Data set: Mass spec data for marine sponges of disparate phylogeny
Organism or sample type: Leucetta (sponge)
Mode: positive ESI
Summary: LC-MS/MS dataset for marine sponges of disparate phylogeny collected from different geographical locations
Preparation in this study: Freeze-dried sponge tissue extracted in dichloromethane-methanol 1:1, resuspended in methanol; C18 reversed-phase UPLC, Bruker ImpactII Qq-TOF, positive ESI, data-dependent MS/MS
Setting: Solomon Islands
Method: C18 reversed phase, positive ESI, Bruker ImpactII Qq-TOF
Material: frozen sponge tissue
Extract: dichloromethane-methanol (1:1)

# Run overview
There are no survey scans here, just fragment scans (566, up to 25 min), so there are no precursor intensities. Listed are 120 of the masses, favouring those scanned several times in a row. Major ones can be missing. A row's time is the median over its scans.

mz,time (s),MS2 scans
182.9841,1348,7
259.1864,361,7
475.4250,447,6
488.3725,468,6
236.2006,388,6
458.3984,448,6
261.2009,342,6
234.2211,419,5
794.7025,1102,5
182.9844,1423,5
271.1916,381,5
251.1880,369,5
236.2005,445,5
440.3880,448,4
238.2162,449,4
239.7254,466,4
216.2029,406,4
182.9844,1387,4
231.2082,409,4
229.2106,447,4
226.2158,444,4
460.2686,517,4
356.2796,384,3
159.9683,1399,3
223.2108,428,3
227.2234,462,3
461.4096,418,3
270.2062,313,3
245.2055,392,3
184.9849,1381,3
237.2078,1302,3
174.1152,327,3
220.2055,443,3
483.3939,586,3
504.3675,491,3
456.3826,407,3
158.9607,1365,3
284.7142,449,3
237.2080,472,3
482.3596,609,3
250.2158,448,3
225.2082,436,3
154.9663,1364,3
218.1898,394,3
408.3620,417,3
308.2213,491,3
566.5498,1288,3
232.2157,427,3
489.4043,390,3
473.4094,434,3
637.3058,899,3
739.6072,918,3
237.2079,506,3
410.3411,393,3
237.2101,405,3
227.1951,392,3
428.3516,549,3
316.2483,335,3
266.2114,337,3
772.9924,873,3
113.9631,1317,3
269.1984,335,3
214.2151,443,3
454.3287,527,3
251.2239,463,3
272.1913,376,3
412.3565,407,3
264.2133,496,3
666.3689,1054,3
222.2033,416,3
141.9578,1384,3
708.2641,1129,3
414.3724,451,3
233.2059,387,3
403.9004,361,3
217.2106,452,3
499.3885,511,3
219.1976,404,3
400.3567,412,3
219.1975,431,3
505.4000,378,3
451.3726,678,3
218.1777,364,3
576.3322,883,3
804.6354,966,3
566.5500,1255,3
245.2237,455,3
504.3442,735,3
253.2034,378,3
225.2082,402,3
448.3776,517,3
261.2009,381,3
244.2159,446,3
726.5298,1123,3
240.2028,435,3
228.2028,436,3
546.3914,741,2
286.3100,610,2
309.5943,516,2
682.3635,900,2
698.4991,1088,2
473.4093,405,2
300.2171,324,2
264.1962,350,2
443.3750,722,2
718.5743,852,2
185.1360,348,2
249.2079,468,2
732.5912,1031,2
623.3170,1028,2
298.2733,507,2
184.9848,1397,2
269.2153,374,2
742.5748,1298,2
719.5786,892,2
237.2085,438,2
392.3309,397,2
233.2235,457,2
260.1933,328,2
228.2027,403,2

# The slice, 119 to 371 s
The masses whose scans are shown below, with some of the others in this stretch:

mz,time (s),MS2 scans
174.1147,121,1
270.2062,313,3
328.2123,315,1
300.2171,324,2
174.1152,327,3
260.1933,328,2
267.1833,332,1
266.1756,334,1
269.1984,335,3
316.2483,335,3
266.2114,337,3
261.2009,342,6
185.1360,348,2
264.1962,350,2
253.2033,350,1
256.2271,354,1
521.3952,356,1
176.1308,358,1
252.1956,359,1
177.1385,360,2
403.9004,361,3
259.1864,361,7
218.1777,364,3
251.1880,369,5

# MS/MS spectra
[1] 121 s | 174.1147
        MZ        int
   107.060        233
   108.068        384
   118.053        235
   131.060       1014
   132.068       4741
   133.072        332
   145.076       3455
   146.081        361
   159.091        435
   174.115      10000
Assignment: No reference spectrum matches. No confident formula. Mass differences fit C3H6 to 132.068. Small ions: 159.091 C10H11N2+.

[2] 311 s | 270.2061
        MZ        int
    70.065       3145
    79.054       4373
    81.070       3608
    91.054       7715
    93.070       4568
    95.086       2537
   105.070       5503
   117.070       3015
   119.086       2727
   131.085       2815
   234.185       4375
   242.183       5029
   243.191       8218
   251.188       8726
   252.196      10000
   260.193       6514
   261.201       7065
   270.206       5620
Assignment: Ion C15H28NO3+, likely [M+H]+ of C15H27NO3; structure open. Confidence 0.84.
Peak assignments: 270.206: C15H28NO3+ precursor; 252.196: C15H26NO2+ (loss of H2O); 234.185: C15H24NO+ (loss of 2 H2O); 131.085: C10H11+; 119.086: C9H11+; 117.070: C9H9+; 105.070: C8H9+; 95.086: C7H11+; 93.070: C7H9+; 91.054: C7H7+; 81.070: C6H9+; 79.054: C6H7+; 70.065: C4H8N+

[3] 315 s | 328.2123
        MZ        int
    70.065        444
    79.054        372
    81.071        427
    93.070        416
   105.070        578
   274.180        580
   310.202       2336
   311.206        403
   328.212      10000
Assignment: Tentative composition C17H30NO5+. Confidence 0.65.
Peak assignments: 328.212: C17H30NO5+ precursor; 310.202: C17H28NO4+ (loss of H2O); 274.180: C17H24NO2+ (loss of 3 H2O); 105.070: C8H9+; 93.070: C7H9+; 81.071: C6H9+; 79.054: C6H7+; 70.065: C4H8N+

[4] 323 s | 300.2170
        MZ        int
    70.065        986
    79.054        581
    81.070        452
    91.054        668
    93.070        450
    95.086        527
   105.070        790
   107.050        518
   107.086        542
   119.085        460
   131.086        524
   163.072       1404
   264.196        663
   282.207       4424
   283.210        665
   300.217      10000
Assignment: Ion C16H30NO4+, likely [M+H]+ of C16H29NO4; structure open. Confidence 0.89.
Peak assignments: 300.217: C16H30NO4+ precursor; 282.207: C16H28NO3+ (loss of H2O); 264.196: C16H26NO2+ (loss of 2 H2O); 131.086: C10H11+; 119.085: C9H11+; 107.086: C8H11+; 107.050: C7H7O+; 105.070: C8H9+; 95.086: C7H11+; 93.070: C7H9+; 91.054: C7H7+; 81.070: C6H9+; 79.054: C6H7+; 70.065: C4H8N+

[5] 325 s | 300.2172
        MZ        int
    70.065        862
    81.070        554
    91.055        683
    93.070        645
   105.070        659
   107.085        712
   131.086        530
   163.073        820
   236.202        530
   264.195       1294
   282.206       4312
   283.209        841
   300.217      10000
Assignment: Ion C16H30NO4+, likely [M+H]+ of C16H29NO4; structure open. Confidence 0.90.
Peak assignments: 300.217: C16H30NO4+ precursor; 282.206: C16H28NO3+ (loss of H2O); 264.195: C16H26NO2+ (loss of 2 H2O); 236.202: C15H26NO+ (loss of CH2O2 + H2O); 131.086: C10H11+; 107.085: C8H11+; 105.070: C8H9+; 93.070: C7H9+; 91.055: C7H7+; 81.070: C6H9+; 70.065: C4H8N+

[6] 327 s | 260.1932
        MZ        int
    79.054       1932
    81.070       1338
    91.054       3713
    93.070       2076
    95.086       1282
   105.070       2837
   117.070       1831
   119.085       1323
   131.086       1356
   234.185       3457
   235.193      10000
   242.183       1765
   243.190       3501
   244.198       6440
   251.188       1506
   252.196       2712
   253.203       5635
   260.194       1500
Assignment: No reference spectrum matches. No confident formula. Mass differences fit H2O to 242.183.

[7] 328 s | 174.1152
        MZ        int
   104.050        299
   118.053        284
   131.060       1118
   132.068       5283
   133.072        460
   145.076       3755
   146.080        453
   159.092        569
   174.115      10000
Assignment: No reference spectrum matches. No confident formula. Mass differences fit C3H6 to 132.068. Small ions: 104.050 C7H6N+.

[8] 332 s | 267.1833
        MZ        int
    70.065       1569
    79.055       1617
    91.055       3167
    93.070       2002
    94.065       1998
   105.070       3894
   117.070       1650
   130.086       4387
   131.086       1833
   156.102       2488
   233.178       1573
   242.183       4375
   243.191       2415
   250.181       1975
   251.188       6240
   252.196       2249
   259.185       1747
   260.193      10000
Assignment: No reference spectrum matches. No confident formula. Small ions: 131.086 C10H11+, 117.070 C9H9+, 105.070 C8H9+, 94.065 C6H8N+, 93.070 C7H9+, 91.055 C7H7+, 79.055 C6H7+, 70.065 C4H8N+. Commonly read as 91.055 (benzyl or tropylium), 70.065 (proline immonium), though other structures fit.

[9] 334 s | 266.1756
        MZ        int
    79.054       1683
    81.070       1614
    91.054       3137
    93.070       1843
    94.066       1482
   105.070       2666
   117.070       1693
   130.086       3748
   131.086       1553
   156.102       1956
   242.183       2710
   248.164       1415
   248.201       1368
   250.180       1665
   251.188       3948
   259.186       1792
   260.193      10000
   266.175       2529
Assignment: Composition C15H24NO3+; not identified further. Confidence 0.99.
Peak assignments: 266.175: C15H24NO3+ precursor; 248.164: C15H22NO2+ (loss of H2O); 156.102: C8H14NO2+; 131.086: C10H11+; 130.086: C6H12NO2+; 117.070: C9H9+; 105.070: C8H9+; 94.066: C6H8N+; 93.070: C7H9+; 91.054: C7H7+; 81.070: C6H9+; 79.054: C6H7+

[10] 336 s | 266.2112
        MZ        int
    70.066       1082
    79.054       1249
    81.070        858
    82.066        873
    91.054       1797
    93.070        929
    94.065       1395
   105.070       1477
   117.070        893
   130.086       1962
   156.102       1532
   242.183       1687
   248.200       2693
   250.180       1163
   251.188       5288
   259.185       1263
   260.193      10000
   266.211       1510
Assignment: Ion C16H28NO2+, likely [M+H]+ of C16H27NO2; structure open. Confidence 0.73.
Peak assignments: 266.211: C16H28NO2+ precursor; 250.180: C15H24NO2+ (loss of CH4); 248.200: C16H26NO+ (loss of H2O); 156.102: C8H14NO2+; 130.086: C6H12NO2+; 117.070: C9H9+; 105.070: C8H9+; 94.065: C6H8N+; 93.070: C7H9+; 91.054: C7H7+; 82.066: C5H8N+; 81.070: C6H9+; 79.054: C6H7+; 70.066: C4H8N+
Ranked candidates for C16H27NO2 [M+H]+: Micropine, CCCCC=CC=CC=CC1CCC(O)C(CO)N1, p=0.21; something else, p=0.79

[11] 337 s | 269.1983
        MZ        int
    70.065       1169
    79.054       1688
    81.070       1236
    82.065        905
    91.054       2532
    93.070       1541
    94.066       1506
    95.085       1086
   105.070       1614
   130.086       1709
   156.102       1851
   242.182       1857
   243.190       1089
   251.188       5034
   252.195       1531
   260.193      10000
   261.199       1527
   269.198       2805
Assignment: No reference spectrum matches. No confident formula. Mass differences fit H2O to 251.188. Small ions: 105.070 C8H9+, 95.085 C7H11+, 94.066 C6H8N+, 93.070 C7H9+, 91.054 C7H7+, 82.065 C5H8N+, 81.070 C6H9+, 79.054 C6H7+, 70.065 C4H8N+. Commonly read as 91.054 (benzyl or tropylium), though other structures fit.

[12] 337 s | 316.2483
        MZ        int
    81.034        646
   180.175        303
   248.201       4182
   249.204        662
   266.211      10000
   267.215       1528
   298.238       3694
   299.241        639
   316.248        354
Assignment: Composition C17H34NO4+; not identified further. Confidence 1.00.
Peak assignments: 316.248: C17H34NO4+ precursor; 298.238: C17H32NO3+ (loss of H2O); 266.211: C16H28NO2+; 248.201: C16H26NO+; 81.034: C5H5O+

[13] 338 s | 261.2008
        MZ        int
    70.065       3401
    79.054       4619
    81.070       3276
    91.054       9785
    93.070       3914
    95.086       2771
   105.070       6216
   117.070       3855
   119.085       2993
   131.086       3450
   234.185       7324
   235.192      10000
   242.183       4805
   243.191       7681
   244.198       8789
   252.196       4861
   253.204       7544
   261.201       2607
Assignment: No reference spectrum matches. No confident formula. Mass differences fit H2O to 243.191. Small ions: 70.065 C4H8N+. Commonly read as 70.065 (proline immonium), though other structures fit.

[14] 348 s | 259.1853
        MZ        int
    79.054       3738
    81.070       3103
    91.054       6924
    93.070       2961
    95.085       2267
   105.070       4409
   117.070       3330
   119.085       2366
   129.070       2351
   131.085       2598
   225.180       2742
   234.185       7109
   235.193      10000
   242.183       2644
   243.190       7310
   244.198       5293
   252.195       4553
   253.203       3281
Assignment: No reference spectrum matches. No confident formula. Small ions: 95.085 C7H11+, 81.070 C6H9+.

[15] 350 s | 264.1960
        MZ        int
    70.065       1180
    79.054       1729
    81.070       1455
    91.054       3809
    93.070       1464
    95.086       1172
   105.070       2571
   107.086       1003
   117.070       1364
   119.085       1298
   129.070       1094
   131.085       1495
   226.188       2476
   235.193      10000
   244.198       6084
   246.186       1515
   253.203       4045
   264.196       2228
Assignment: Composition C16H26NO2+; not identified further. Confidence 0.99.
Peak assignments: 264.196: C16H26NO2+ precursor; 246.186: C16H24NO+ (loss of H2O); 131.085: C10H11+; 129.070: C10H9+; 119.085: C9H11+; 117.070: C9H9+; 107.086: C8H11+; 105.070: C8H9+; 95.086: C7H11+; 93.070: C7H9+; 91.054: C7H7+; 81.070: C6H9+; 79.054: C6H7+; 70.065: C4H8N+

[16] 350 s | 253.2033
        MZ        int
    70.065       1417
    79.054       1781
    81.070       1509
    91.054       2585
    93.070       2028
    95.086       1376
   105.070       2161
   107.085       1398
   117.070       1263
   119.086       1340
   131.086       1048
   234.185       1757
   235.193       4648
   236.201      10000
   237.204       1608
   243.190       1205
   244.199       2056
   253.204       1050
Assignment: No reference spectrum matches. Formula candidates: C13H25N4O+ 0.48. Mass differences fit H2O to 235.193. Small ions: 70.065 C4H8N+.

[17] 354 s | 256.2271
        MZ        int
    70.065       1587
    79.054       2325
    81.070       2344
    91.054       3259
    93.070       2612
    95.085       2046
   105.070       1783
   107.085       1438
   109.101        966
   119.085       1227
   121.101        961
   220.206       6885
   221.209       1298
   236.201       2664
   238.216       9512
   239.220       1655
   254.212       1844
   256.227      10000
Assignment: Ion C15H30NO2+, likely [M+H]+ of C15H29NO2; structure open. Confidence 0.93.
Peak assignments: 256.227: C15H30NO2+ precursor; 238.216: C15H28NO+ (loss of H2O); 220.206: C15H26N+ (loss of 2 H2O); 121.101: C9H13+; 119.085: C9H11+; 109.101: C8H13+; 107.085: C8H11+; 105.070: C8H9+; 95.085: C7H11+; 93.070: C7H9+; 91.054: C7H7+; 81.070: C6H9+; 79.054: C6H7+; 70.065: C4H8N+

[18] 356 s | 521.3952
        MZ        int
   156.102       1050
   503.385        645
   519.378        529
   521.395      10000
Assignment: Composition C30H53N2O5+; not identified further. Confidence 0.90.
Peak assignments: 521.395: C30H53N2O5+ precursor; 503.385: C30H51N2O4+ (loss of H2O); 156.102: C8H14NO2+

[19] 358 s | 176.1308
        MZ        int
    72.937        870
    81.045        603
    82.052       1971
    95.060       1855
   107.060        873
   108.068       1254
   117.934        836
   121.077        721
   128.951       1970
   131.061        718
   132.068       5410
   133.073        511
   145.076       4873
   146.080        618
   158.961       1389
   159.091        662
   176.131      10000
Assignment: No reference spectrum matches. No confident formula. Mass differences fit C5H8 to 108.068.

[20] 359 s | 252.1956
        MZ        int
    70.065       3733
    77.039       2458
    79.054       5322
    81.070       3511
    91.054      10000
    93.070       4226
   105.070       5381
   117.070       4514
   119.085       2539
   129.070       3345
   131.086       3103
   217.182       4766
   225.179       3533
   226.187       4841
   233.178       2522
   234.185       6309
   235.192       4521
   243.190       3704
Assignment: Composition C15H26NO2+; not identified further. Confidence 0.99.
Peak assignments: 234.185: C15H24NO+ (loss of H2O); 131.086: C10H11+; 129.070: C10H9+; 119.085: C9H11+; 117.070: C9H9+; 105.070: C8H9+; 93.070: C7H9+; 91.054: C7H7+; 81.070: C6H9+; 79.054: C6H7+; 77.039: C6H5+; 70.065: C4H8N+

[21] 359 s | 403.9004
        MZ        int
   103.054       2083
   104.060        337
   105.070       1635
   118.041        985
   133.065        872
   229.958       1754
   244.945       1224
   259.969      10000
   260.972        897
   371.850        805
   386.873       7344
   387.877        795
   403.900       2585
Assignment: Reads as inorganic or metal-containing ion. Confidence 0.80.

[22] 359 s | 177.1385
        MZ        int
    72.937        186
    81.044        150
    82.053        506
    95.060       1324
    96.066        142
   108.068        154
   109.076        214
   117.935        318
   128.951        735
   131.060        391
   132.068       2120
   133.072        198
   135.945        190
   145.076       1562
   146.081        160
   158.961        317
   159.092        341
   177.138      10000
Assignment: Ion C11H17N2+, likely [M+H]+ of C11H16N2; structure open.

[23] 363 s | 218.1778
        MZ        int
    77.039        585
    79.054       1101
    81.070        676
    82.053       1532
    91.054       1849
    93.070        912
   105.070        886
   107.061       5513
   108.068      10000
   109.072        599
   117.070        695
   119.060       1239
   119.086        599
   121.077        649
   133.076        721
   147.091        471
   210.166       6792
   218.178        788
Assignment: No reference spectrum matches. No confident formula.

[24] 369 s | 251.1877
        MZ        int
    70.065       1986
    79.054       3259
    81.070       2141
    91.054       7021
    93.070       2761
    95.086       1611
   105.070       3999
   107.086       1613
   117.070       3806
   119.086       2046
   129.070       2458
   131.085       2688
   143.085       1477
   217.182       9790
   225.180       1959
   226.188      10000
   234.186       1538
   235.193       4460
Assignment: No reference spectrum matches. No confident formula. Small ions: 70.065 C4H8N+. Commonly read as 70.065 (proline immonium), though other structures fit.

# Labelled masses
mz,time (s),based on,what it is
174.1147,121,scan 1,unknown
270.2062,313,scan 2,probably C15H27NO3 [M+H]+
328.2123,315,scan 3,tentatively C17H30NO5+
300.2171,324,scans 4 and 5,probably C16H29NO4 [M+H]+
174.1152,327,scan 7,unknown
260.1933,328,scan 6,unknown
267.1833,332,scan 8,unknown
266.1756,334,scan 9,C15H24NO3+
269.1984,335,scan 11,unknown
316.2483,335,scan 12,C17H34NO4+
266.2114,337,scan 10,probably C16H27NO2 [M+H]+
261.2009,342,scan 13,unknown
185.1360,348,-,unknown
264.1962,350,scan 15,C16H26NO2+
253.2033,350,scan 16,unknown
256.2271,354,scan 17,probably C15H29NO2 [M+H]+
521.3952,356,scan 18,C30H53N2O5+
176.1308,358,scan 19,unknown
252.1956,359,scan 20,C15H26NO2+
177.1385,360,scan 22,probably C11H16N2 [M+H]+
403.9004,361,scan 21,probably an inorganic or metal-containing ion
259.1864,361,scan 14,unknown
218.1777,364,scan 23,unknown
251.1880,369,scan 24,unknown